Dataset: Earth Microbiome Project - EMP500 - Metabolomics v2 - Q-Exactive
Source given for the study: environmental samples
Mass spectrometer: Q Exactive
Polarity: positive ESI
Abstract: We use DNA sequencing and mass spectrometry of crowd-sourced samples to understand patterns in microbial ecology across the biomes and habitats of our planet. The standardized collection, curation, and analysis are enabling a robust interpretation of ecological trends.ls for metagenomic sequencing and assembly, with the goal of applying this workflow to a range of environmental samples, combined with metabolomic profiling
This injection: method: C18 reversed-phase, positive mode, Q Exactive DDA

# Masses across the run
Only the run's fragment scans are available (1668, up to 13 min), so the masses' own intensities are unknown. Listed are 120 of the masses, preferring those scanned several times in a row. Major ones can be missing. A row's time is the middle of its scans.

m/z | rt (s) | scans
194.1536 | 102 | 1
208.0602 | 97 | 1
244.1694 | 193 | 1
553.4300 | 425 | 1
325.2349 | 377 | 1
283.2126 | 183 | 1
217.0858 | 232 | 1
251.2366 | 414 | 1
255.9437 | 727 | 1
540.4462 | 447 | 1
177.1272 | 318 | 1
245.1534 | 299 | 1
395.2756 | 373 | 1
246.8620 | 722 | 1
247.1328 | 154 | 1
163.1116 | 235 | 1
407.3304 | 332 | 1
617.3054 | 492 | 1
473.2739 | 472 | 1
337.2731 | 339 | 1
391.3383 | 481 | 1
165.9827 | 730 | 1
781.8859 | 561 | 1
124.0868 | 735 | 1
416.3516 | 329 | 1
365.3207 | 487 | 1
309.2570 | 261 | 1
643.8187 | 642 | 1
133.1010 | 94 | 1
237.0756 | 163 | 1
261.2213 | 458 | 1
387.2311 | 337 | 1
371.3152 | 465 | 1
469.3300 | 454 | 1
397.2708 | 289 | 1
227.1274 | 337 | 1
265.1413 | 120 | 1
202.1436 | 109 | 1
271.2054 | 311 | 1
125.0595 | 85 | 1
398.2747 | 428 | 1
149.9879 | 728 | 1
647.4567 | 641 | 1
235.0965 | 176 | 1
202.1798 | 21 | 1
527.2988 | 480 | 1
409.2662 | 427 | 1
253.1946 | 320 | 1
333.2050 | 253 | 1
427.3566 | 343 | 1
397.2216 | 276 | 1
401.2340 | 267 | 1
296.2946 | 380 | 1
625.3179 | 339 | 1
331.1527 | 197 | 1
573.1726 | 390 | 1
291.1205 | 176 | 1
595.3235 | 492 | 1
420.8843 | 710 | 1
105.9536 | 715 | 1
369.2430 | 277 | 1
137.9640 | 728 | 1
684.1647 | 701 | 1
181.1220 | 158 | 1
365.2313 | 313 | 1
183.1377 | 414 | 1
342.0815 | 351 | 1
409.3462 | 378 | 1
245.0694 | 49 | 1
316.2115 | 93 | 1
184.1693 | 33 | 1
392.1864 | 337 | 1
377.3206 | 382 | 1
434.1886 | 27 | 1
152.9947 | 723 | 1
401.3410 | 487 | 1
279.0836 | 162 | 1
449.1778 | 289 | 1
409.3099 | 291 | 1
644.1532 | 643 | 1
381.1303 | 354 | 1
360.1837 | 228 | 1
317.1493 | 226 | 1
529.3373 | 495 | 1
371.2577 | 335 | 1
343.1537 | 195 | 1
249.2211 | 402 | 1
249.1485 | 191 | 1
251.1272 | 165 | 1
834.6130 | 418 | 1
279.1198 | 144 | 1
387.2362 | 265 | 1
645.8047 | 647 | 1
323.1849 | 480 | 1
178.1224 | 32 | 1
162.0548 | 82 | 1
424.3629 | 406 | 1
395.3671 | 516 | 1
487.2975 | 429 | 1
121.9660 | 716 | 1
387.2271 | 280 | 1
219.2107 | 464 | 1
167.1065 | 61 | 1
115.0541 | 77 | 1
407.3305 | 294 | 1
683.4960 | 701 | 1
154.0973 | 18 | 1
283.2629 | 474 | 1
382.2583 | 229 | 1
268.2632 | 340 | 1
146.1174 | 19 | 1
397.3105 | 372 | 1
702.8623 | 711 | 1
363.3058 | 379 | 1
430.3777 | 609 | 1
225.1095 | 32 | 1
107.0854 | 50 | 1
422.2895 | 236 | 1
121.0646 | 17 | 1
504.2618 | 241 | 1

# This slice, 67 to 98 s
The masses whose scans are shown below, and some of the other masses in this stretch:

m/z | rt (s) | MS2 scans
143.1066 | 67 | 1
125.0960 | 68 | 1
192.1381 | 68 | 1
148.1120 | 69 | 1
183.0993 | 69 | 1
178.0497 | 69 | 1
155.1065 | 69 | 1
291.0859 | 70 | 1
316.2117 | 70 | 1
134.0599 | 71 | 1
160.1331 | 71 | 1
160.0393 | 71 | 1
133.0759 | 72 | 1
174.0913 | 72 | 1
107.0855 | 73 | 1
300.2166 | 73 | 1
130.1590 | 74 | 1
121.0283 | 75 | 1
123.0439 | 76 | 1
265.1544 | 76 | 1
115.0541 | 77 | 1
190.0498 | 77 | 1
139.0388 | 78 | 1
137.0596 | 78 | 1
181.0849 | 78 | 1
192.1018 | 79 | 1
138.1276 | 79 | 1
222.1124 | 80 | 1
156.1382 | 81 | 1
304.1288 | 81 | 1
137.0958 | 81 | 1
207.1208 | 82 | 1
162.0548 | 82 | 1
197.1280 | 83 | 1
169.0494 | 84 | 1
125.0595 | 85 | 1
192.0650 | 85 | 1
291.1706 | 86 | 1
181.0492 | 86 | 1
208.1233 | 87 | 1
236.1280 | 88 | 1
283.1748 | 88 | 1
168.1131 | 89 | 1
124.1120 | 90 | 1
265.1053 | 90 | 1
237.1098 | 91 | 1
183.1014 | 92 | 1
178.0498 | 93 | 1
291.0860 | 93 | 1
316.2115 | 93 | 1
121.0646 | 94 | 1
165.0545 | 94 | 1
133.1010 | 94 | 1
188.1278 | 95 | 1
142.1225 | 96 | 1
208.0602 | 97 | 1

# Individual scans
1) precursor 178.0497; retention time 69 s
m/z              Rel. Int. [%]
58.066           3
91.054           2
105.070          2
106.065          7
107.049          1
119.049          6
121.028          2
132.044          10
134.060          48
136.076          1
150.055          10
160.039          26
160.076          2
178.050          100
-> Likely formula C9H7NO3 ([M+H]+, ion C9H8NO3+). (p = 0.89) Class: Indoles and derivatives.

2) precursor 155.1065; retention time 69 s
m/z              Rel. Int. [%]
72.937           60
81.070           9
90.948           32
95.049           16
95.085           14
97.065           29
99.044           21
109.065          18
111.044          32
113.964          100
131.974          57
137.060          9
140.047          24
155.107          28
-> Mass differences fit C2H6O to 109.065, C4H8 to 99.044, C2H4O2 to 95.085. Likely formula C9H14O2 ([M+H]+, ion C9H15O2+). Much of the strong signal is not assigned to this ion.

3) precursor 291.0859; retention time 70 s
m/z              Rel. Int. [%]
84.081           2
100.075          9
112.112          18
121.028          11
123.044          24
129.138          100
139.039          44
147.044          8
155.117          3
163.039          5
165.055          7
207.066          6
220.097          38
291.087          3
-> The ion is C15H15O6+. Much of the strong signal is not assigned to this ion.

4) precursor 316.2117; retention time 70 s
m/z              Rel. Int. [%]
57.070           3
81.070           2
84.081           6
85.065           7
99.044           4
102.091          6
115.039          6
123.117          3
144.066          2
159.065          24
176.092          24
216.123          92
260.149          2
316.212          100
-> [M+H]+ of C16H29NO5; best candidate, uncertain: COC(=O)CCC(=O)OCCN1C(C)(C)CC(O)CC1(C)C. (p = 0.66).
Candidates for C16H29NO5 [M+H]+, with the chance of each: COC(=O)CCC(=O)OCCN1C(C)(C)CC(O)CC1(C)C: 0.66; C=C(CC(=O)OC)OOCCN1C(C)(C)CC(O)CC1(C)C: 0.06; COC(=O)CCC(=O)OCCN1C(C)(C)CCC(O)C1(C)C: 0.03; none of these: 0.25

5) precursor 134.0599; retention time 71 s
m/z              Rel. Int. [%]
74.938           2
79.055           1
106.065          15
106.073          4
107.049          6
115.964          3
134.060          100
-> The ion is C8H8NO+. (p = 1.00).
Candidates for C8H7NO [M+H]+, with the chance of each: 5-hydroxyindole, Oc1ccc2[nH]ccc2c1: 0.10; 1-Benzofuran-5-amine, Nc1ccc2occc2c1: 0.03; none of these: 0.87

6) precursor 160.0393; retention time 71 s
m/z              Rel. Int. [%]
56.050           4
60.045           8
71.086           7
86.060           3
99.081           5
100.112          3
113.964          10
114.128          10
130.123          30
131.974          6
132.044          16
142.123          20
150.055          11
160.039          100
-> Mass differences fit CO to 132.044. The ion is C9H6NO2+. Another ion of the same compound would help confirm this.

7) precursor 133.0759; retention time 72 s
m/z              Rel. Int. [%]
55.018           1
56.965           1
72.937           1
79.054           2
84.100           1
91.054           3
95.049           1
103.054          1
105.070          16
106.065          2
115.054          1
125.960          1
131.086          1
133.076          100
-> Mass differences fit HCN to 106.065. The ion is C8H9N2+.

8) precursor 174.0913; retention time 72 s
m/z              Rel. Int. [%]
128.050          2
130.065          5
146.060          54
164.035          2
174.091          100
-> The ion is C11H12NO+. (p = 0.99)

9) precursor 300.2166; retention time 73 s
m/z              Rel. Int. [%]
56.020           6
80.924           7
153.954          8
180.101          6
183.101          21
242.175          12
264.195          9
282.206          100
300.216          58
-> The ion is C16H30NO4+. (p = 0.99)

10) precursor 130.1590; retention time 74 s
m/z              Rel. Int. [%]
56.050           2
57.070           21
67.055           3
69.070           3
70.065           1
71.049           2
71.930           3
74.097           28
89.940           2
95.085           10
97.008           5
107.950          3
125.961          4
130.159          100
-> The ion is C8H20N+. (p = 1.00) Class: Organonitrogen compounds.

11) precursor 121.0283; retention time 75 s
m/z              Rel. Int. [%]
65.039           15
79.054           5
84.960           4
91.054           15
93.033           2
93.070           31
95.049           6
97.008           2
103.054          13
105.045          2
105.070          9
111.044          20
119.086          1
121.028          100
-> The ion is C7H5O2+.

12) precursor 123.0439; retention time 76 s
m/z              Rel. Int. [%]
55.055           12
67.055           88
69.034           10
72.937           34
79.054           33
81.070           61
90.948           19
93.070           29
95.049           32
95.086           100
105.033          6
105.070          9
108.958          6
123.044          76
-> Mass differences fit CO to 95.049, CO2 to 79.054. Likely formula C7H6O2 ([M+H]+, ion C7H7O2+).

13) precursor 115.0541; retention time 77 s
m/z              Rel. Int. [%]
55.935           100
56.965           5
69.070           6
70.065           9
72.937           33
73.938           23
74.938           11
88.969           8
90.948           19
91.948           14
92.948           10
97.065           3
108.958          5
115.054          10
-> Likely inorganic or metal-containing ion. (p = 0.80)

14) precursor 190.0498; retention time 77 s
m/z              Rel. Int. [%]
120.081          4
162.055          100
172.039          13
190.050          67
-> Likely formula C10H7NO3 ([M+H]+, ion C10H8NO3+). (p = 0.98).
Candidates for C10H7NO3 [M+H]+, with the chance of each: Kynurenic acid, O=C(O)c1cc(=O)c2ccccc2[nH]1: 0.34; 8-hydroxy-2-quinolinecarboxylic acid, O=C(O)c1ccc2cccc(O)c2n1: 0.07; none of these: 0.59

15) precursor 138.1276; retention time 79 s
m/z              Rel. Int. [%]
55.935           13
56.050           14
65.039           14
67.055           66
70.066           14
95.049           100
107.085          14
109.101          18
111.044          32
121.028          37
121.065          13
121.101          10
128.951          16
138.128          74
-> Mass differences fit CH5N to 107.085, C5H8 to 70.066. Best ion formula, uncertain: C9H16N+.

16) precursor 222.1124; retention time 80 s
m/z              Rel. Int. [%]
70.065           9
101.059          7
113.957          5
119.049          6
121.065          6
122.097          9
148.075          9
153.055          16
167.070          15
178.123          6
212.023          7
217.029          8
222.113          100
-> Mass differences fit CO2 to 178.123. Likely formula C12H15NO3 ([M+H]+, ion C12H16NO3+). (p = 0.74)

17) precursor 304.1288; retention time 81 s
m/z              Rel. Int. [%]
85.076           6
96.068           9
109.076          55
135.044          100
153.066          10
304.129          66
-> Likely formula C15H17N3O4 ([M+H]+, ion C15H18N3O4+). (p = 0.90)

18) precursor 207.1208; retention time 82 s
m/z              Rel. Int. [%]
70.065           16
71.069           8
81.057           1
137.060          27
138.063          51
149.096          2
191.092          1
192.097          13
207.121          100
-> Best ion formula, uncertain: C12H16NO2+. What was isolated is the M+1 isotope of that ion.

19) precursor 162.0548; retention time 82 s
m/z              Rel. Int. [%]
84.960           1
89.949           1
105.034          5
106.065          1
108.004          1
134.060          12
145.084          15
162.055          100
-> Mass differences fit CO to 134.060. The ion is C9H8NO2+. (p = 0.93)

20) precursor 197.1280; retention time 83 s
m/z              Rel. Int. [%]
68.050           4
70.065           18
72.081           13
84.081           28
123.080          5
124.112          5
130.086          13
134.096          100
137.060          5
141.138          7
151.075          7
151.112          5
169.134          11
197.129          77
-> Mass differences fit CO to 169.134. [M+H]+ of C10H16N2O2; best candidate, uncertain: alpha-Amino-1H-pyrrole-1-hexanoic acid, NC(CCCCn1cccc1)C(=O)O. (p = 0.57). Class: Carboxylic acids and derivatives.
Candidates for C10H16N2O2 [M+H]+, with the chance of each: alpha-Amino-1H-pyrrole-1-hexanoic acid, NC(CCCCn1cccc1)C(=O)O: 0.57; none of these: 0.43

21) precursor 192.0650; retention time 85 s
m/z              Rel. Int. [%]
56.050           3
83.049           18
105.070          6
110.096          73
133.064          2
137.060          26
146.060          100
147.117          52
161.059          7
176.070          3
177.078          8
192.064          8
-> Mass differences fit CH2O2 to 146.060. Best ion formula, uncertain: C10H10NO3+. (p = 0.70).
Candidates for C10H9NO3 [M+H]+, with the chance of each: 5-hydroxyindole-3-acetic acid, O=C(O)Cc1c[nH]c2ccc(O)cc12: 0.25; none of these: 0.75

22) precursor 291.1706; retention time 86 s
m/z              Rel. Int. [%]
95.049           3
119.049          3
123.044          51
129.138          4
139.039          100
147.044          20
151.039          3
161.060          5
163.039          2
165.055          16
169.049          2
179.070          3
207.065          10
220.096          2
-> Low-mass fragments fit 139.039 C7H7O3+, 123.044 C7H7O2+.

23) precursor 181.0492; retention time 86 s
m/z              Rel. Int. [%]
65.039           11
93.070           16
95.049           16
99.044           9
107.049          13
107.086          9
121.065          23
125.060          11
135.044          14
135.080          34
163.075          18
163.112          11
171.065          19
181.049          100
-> Mass differences fit CH2O2 to 135.044, C2H2O3 to 107.049, C3H2O3 to 95.049. The ion is C9H9O4+. (p = 1.00)

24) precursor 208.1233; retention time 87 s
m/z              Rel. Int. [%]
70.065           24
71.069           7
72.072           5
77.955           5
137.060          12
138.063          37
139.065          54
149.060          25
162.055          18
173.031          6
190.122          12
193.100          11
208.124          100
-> No confident match or formula.

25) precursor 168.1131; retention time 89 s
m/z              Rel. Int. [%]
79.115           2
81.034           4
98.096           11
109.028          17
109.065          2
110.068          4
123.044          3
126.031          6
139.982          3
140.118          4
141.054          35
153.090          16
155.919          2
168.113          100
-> Mass differences fit CO to 140.118. Best ion formula, uncertain: C8H14N3O+. Another ion of the same compound would help confirm this.

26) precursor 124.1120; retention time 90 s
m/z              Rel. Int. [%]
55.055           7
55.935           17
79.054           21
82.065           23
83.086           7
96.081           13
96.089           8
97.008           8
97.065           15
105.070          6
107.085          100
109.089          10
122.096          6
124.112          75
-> The ion is C8H14N+. (p = 0.99)

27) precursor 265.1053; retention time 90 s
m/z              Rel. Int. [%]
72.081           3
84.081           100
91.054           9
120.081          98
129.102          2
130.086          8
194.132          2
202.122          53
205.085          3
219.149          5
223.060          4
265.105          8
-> Low-mass fragments fit 130.086 C6H12NO2+, 120.081 C8H10N+, 91.054 C7H7+, 84.081 C5H10N+.

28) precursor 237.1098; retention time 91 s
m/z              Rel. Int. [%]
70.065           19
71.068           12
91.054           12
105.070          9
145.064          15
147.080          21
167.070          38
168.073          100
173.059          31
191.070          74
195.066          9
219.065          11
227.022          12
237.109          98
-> Low-mass fragments fit 70.065 C4H8N+.

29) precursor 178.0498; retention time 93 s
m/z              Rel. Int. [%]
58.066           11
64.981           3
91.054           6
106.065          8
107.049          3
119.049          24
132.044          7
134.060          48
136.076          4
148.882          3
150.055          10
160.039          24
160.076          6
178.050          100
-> Likely formula C9H7NO3 ([M+H]+, ion C9H8NO3+). (p = 0.88) Class: Indoles and derivatives.

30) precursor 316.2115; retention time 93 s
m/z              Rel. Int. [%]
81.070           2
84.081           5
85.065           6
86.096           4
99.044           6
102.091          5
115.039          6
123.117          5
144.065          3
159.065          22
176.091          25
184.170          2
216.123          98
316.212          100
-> [M+H]+ of C16H29NO5; best candidate, uncertain: COC(=O)CCC(=O)OCCN1C(C)(C)CC(O)CC1(C)C. (p = 0.66).
Candidates for C16H29NO5 [M+H]+, with the chance of each: COC(=O)CCC(=O)OCCN1C(C)(C)CC(O)CC1(C)C: 0.66; C=C(CC(=O)OC)OOCCN1C(C)(C)CC(O)CC1(C)C: 0.06; COC(=O)CCC(=O)OCCN1C(C)(C)CCC(O)C1(C)C: 0.03; none of these: 0.25

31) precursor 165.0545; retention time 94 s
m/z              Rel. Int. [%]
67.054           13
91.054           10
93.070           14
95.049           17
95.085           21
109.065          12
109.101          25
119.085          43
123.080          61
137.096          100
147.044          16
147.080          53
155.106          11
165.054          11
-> Mass differences fit H2O to 147.044. Best ion formula, uncertain: C9H9O3+. Much of the strong signal is not assigned to this ion.

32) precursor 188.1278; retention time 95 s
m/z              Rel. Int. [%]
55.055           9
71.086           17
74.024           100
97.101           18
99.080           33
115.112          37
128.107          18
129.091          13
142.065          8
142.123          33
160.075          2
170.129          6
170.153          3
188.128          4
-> Mass differences fit CH2O2 to 142.123, C2H4O2 to 128.107. [M+H]+ of C9H17NO3; best candidate, uncertain: 2-amino-4-oxononanoic acid, CCCCCC(=O)CC(N)C(=O)O. (p = 0.67).
Candidates for C9H17NO3 [M+H]+, with the chance of each: 2-amino-4-oxononanoic acid, CCCCCC(=O)CC(N)C(=O)O: 0.67; none of these: 0.33

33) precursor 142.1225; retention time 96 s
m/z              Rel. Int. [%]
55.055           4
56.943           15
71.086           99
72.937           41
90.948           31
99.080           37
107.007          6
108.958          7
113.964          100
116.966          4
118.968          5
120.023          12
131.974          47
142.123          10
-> Best ion formula, uncertain: C8H16NO+. May be an in-source fragment. Much of the strong signal is not assigned to this ion.

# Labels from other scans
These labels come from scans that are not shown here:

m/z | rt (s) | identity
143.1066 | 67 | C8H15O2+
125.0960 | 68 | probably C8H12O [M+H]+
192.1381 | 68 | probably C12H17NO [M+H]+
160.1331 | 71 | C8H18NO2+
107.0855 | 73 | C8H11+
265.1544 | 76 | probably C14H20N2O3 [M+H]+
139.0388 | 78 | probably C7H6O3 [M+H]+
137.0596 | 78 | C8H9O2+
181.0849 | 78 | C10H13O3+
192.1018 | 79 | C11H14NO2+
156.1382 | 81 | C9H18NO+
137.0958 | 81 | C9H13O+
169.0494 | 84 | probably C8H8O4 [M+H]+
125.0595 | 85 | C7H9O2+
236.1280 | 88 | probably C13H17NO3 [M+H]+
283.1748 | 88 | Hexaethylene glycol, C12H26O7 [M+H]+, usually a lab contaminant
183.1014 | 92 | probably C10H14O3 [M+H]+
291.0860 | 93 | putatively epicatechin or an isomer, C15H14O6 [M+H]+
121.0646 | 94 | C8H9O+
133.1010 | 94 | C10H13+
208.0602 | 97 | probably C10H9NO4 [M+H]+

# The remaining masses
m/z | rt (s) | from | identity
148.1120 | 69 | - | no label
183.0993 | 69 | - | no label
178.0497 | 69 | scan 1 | probably C9H7NO3 [M+H]+
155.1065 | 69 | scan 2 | probably C9H14O2 [M+H]+ (the spectrum may be mixed)
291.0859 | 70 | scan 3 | probably C15H15O6+ (the spectrum may be mixed)
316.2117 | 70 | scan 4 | tentatively COC(=O)CCC(=O)OCCN1C(C)(C)CC(O)CC1(C)C, C16H29NO5 [M+H]+, usually a lab contaminant
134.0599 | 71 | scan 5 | C8H8NO+
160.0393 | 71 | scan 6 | probably C9H6NO2+
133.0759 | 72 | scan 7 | probably C8H9N2+
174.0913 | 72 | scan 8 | C11H12NO+
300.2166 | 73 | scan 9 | C16H30NO4+
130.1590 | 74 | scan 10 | C8H20N+
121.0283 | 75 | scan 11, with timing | probably [M+H-H2O]+ of the molecule that gives 139.0388 (C7H6O3)
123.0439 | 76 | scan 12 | probably C7H6O2 [M+H]+
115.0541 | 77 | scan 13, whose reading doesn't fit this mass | no label
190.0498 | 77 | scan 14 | probably C10H7NO3 [M+H]+
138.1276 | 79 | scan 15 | tentatively C9H16N+
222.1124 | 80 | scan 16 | probably C12H15NO3 [M+H]+
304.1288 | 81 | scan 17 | probably C15H17N3O4 [M+H]+
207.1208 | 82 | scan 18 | perhaps an isotope peak of C12H16NO2+
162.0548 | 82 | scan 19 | C9H8NO2+
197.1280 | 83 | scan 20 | tentatively alpha-Amino-1H-pyrrole-1-hexanoic acid, C10H16N2O2 [M+H]+
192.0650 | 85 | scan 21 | tentatively C10H10NO3+
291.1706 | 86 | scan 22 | no label
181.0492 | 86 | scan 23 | C9H9O4+
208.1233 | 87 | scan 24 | no label
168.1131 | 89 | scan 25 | tentatively C8H14N3O+
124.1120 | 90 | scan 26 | C8H14N+
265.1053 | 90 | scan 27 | no label
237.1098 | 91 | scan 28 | no label
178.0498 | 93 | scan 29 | probably C9H7NO3 [M+H]+
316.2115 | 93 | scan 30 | tentatively COC(=O)CCC(=O)OCCN1C(C)(C)CC(O)CC1(C)C, C16H29NO5 [M+H]+, usually a lab contaminant
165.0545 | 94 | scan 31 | tentatively C9H9O3+ (the spectrum may be mixed)
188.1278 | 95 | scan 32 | tentatively 2-amino-4-oxononanoic acid, C9H17NO3 [M+H]+
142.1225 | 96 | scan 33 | tentatively C8H16NO+ (the spectrum may be mixed)

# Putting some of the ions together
- At 78 s, 2 masses probably come from one molecule, C7H6O3: 139.0388 [M+H]+ and 121.0283 [M+H-H2O]+.